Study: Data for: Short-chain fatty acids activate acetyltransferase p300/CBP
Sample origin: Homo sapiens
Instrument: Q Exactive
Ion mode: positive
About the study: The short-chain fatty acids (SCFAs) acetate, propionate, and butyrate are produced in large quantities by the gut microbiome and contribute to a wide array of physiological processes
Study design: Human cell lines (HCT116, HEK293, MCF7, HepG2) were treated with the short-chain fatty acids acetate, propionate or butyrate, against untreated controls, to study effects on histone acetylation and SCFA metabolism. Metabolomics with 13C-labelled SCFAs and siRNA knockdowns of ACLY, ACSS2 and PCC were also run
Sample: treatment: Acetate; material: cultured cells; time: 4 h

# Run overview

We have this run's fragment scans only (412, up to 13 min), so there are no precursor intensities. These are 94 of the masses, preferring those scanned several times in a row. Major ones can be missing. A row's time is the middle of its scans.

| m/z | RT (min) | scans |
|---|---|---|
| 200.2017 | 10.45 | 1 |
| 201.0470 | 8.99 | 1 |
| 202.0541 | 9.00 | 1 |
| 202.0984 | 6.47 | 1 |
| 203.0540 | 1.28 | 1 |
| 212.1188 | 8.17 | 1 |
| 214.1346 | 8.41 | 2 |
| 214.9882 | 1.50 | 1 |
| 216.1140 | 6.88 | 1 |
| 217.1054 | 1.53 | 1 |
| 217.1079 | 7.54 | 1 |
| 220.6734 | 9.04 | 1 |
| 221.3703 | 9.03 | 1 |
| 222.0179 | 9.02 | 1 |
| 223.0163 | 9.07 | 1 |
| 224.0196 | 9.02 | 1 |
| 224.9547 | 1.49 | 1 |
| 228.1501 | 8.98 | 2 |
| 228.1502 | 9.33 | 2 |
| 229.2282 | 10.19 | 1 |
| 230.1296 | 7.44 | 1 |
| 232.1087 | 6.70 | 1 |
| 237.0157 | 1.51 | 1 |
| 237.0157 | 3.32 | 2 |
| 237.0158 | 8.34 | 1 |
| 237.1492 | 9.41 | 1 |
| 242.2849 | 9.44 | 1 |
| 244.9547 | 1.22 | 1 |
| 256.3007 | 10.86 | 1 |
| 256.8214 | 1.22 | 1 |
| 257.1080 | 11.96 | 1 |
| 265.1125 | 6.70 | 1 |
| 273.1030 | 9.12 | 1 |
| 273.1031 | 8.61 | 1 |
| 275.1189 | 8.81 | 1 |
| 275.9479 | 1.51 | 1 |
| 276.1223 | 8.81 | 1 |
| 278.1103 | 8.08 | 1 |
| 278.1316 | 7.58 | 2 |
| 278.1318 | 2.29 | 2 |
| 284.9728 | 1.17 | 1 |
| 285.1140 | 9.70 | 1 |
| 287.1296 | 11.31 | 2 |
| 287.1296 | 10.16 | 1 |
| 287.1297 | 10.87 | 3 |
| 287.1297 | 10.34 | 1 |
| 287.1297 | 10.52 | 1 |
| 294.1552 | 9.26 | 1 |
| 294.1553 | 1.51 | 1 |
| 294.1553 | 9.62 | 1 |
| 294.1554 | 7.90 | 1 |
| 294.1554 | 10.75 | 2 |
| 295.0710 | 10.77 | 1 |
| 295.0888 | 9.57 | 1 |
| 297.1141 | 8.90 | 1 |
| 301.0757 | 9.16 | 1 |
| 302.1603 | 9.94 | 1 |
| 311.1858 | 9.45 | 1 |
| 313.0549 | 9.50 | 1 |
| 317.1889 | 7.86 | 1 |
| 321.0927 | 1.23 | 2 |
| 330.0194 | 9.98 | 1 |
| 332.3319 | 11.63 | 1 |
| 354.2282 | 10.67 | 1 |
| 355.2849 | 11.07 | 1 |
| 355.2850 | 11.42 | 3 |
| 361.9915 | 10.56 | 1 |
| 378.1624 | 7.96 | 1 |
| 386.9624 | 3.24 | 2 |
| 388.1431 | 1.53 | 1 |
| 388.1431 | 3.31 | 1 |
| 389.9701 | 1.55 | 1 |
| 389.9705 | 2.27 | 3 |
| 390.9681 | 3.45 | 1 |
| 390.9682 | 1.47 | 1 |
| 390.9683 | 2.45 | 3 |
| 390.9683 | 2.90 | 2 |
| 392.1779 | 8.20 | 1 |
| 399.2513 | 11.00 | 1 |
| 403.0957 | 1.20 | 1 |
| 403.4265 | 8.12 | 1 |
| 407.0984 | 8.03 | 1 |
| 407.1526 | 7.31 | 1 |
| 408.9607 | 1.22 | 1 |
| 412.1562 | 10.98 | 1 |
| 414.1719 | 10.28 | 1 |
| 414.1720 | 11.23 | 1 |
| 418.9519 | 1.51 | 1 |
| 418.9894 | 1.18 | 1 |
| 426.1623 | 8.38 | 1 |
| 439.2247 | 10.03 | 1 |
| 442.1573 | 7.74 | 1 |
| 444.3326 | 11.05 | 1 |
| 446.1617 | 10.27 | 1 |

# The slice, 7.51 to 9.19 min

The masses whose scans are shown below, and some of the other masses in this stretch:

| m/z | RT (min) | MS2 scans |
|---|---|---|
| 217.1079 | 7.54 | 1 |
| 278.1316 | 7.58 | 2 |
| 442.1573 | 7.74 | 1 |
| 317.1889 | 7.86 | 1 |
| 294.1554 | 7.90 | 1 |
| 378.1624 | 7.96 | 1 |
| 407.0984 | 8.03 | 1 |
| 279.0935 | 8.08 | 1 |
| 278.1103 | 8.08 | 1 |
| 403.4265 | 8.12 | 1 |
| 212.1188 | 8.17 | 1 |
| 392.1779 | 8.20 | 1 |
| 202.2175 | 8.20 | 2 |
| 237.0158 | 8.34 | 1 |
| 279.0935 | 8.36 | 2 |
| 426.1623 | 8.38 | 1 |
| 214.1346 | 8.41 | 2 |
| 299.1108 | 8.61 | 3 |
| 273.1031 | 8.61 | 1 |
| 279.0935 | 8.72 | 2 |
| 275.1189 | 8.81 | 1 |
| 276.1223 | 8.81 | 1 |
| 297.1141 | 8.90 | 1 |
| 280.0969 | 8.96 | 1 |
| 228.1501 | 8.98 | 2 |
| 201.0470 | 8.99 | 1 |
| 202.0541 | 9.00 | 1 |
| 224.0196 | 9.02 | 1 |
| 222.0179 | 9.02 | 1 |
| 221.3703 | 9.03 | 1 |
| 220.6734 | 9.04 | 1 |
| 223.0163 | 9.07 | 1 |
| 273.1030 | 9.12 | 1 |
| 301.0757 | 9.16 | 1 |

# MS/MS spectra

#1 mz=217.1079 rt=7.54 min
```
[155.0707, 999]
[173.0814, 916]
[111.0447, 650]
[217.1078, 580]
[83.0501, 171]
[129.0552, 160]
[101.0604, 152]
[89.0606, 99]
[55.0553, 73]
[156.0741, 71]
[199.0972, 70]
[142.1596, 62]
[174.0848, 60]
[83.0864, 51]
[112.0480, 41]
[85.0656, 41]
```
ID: [M+H]+ of C10H16O5; best candidate, uncertain: Lactone G (AA-DEG), O=C1CCCCC(=O)OCCOCCO1.
Peak assignments: 217.1078 C10H17O5+ precursor; 199.0972 C10H15O4+ loss of H2O; 173.0814 C8H13O4+ loss of C2H4O; 155.0707 C8H11O3+ loss of C2H6O2; 129.0552 C6H9O3+ loss of C4H8O2; 111.0447 C6H7O2+; 101.0604 C5H9O2+; 89.0606 C4H9O2+; 85.0656 C5H9O+; 83.0864 C6H11+; 83.0501 C5H7O+; 55.0553 C4H7+
Chance of each structure for C10H16O5 [M+H]+: 0.62 Lactone G (AA-DEG), O=C1CCCCC(=O)OCCOCCO1; 0.38 none of these

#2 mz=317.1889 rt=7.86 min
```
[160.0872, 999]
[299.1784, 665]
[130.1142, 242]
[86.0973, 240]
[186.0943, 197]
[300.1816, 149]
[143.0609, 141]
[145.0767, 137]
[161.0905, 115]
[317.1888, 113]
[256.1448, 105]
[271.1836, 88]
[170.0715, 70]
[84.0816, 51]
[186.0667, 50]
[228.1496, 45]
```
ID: Neutral losses: H2O to 299.1784. Small ions: 84.0816 C5H10N+.

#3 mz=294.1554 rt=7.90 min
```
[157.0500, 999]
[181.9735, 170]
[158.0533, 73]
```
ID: [M+NH4]+ of C12H20O7; best candidate, uncertain: Triethyl citrate, CCOC(=O)CC(O)(CC(=O)OCC)C(=O)OCC. Likely class: Carboxylic acids and derivatives.
Chance of each structure for C12H20O7 [M+NH4]+: 0.67 Triethyl citrate, CCOC(=O)CC(O)(CC(=O)OCC)C(=O)OCC; 0.33 none of these

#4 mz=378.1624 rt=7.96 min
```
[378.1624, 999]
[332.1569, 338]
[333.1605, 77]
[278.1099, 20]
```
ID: Best ion formula, uncertain: C22H21FN3O2+.
Peak assignments: 378.1624 C22H21FN3O2+ precursor; 332.1569 C21H19FN3+ loss of CH2O2; 278.1099 C17H13FN3+

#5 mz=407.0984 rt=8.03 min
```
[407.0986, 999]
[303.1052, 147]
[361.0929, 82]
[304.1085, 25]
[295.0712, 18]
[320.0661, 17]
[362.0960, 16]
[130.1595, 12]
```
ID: Neutral losses: CH2O2 to 361.0929. Small ions: 130.1595 C8H20N+.

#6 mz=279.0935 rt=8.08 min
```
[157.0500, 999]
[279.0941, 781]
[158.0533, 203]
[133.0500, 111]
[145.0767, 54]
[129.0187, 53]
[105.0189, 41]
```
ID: Best ion formula, uncertain: C18H16OP+.

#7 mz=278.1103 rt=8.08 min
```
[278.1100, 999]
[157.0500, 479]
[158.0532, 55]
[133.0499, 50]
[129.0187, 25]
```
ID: No annotation.

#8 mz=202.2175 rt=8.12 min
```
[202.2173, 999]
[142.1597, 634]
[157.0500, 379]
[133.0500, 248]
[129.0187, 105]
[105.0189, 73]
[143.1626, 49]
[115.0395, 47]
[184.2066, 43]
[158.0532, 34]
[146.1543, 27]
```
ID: Likely formula C12H27NO ([M+H]+, ion C12H28NO+).

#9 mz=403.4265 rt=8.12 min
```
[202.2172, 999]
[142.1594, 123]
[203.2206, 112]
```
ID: Best ion formula, uncertain: C24H55N2O2+. This ion alone may not settle the call.
Peak assignments: 202.2172 C12H28NO+; 142.1594 C9H20N+

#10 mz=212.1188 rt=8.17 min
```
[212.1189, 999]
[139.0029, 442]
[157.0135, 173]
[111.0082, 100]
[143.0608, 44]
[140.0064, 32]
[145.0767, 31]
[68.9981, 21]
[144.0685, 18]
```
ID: Small ions: 145.0767 C9H9N2+, 143.0608 C9H7N2+.

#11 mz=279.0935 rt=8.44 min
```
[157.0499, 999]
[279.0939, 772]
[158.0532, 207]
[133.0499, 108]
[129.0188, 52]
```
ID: Best ion formula, uncertain: C18H16OP+. Some main peaks are unassigned, so the spectrum may be mixed.

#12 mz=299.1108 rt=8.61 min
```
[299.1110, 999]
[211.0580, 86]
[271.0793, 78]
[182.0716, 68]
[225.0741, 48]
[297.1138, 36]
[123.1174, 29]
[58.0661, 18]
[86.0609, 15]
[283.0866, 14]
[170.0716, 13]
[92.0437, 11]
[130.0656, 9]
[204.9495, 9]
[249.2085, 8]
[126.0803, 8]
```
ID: Likely Triethyl citrate, CCOC(=O)CC(O)(CC(=O)OCC)C(=O)OCC (C12H20O7, [M+Na]+). Likely class: Carboxylic acids and derivatives.
Peak assignments: 299.1110 C12H20NaO7+ precursor; 271.0793 C10H16NaO7+ loss of C2H4; 225.0741 C9H14NaO5+ loss of C3H6O2; 211.0580 C8H12NaO5+ loss of C4H8O2; 123.1174 C9H15+
Chance of each structure for C12H20O7 [M+Na]+: 0.79 Triethyl citrate, CCOC(=O)CC(O)(CC(=O)OCC)C(=O)OCC; 0.21 none of these

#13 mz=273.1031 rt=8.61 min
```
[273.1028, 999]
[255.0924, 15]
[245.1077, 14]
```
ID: Likely formula C18H12N2O ([M+H]+, ion C18H13N2O+).
Peak assignments: 273.1028 C18H13N2O+ precursor; 255.0924 C18H11N2+ loss of H2O; 245.1077 C17H13N2+ loss of CO
Chance of each structure for C18H12N2O [M+H]+: 0.24 5,7-dihydroindolo[2,3-b]carbazol-6-ol, Oc1c2[nH]c3ccccc3c2cc2c1[nH]c1ccccc12; 0.22 11,12-dihydroindolo[2,3-a]carbazol-5-ol, Oc1cc2c3ccccc3[nH]c2c2[nH]c3ccccc3c12; 0.14 O=C1C2=C3Nc4ccccc4C3C=CN2c2ccccc21; 0.05 3-(quinolin-8-ylmethylidene)-1H-indol-2-one, O=C1Nc2ccccc2C1=Cc1cccc2cccnc12; 0.35 none of these

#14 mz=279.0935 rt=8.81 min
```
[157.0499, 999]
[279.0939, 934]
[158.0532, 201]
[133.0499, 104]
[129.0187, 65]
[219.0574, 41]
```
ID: Best ion formula, uncertain: C18H16OP+. Some main peaks are unassigned, so the spectrum may be mixed.

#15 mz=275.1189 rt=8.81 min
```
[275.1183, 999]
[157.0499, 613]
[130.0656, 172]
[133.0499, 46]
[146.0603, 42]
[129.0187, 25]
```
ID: Small ions: 130.0656 C9H8N+. Often a marker: 130.0656 (indole methylene); isomers are possible.

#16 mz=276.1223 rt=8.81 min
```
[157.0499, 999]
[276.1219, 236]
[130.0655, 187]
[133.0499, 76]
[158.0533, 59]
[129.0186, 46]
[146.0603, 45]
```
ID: Best ion formula, uncertain: C13H19NNaO4+.
Peak assignments: 276.1219 C13H19NNaO4+ precursor; 146.0603 C9H8NO+; 130.0655 C9H8N+

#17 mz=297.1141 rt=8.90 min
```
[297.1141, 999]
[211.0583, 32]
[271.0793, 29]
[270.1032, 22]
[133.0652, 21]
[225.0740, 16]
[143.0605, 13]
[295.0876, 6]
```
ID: Neutral losses: HCN to 270.1032. Small ions: 143.0605 C9H7N2+.

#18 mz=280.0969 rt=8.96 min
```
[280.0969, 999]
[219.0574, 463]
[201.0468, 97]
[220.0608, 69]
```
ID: Best ion formula, uncertain: C18H16OP+. What was isolated is the M+1 isotope of that ion.

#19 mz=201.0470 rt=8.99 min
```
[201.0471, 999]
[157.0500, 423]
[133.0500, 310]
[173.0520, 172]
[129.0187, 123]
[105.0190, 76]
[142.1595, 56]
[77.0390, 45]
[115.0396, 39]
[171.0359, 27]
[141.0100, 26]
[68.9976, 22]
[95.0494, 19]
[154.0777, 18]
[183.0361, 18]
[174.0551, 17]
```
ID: Best ion formula, uncertain: C12H10OP+. This scan alone may not settle the call.

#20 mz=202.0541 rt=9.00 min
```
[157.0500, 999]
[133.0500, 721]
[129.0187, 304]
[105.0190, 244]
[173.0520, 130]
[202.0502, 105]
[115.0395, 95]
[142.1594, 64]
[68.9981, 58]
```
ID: Small ions: 115.0395 C5H7O3+.

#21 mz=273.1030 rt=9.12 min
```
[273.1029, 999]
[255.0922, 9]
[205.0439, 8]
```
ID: Likely formula C18H12N2O ([M+H]+, ion C18H13N2O+). This scan alone may not settle the call.
Peak assignments: 273.1029 C18H13N2O+ precursor; 255.0922 C18H11N2+ loss of H2O
Chance of each structure for C18H12N2O [M+H]+: 0.12 C#Cc1ccccc1NC(=O)c1ccc2ccccc2n1 (in silico); 0.88 none of these

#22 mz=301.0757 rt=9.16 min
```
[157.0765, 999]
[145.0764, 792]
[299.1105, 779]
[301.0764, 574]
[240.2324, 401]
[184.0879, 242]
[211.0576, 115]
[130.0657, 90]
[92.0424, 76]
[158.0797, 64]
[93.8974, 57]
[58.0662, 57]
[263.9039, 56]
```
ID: Best ion formula, uncertain: C18H15NaOP+. This ion alone may not settle the call.

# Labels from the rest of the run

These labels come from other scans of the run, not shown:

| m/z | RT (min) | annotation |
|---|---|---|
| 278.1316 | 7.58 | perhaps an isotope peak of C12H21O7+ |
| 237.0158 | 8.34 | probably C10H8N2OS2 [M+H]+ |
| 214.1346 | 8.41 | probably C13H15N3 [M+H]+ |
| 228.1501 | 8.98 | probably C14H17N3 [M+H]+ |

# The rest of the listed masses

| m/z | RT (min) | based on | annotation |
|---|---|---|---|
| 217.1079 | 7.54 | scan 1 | tentatively Lactone G (AA-DEG), C10H16O5 [M+H]+, usually a lab contaminant |
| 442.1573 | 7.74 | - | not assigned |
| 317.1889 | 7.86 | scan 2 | not assigned |
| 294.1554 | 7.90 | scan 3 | tentatively Triethyl citrate, C12H20O7 [M+NH4]+, usually a lab contaminant |
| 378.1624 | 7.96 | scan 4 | tentatively C22H21FN3O2+ |
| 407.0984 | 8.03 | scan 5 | not assigned |
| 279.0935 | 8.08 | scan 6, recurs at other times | tentatively C18H16OP+ (perhaps background, or a peak's tail) |
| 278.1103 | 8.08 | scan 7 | not assigned |
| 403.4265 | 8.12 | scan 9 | tentatively C24H55N2O2+ |
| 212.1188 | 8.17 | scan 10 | not assigned |
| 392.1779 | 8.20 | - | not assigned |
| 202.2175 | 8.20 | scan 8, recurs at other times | probably C12H27NO [M+H]+ (perhaps background, or a peak's tail) |
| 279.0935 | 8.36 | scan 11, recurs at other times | tentatively C18H16OP+ (the spectrum may be mixed) (perhaps background, or a peak's tail) |
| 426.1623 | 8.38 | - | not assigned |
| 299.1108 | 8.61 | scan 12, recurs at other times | likely Triethyl citrate, C12H20O7 [M+Na]+, usually a lab contaminant (perhaps background, or a peak's tail) |
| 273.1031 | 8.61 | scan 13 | probably C18H12N2O [M+H]+ |
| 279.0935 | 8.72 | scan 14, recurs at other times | tentatively C18H16OP+ (the spectrum may be mixed) (perhaps background, or a peak's tail) |
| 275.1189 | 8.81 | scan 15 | not assigned |
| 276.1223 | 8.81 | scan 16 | tentatively C13H19NNaO4+ |
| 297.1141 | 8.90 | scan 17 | not assigned |
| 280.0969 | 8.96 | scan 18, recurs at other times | perhaps an isotope peak of C18H16OP+ (perhaps background, or a peak's tail) |
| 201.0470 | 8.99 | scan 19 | tentatively C12H10OP+ |
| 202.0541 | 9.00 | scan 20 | not assigned |
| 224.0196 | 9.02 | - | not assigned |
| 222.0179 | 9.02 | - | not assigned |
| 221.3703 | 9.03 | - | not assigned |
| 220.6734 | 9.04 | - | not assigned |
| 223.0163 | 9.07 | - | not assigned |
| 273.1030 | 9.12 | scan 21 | probably C18H12N2O [M+H]+ |
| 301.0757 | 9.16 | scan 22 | tentatively C18H15NaOP+ |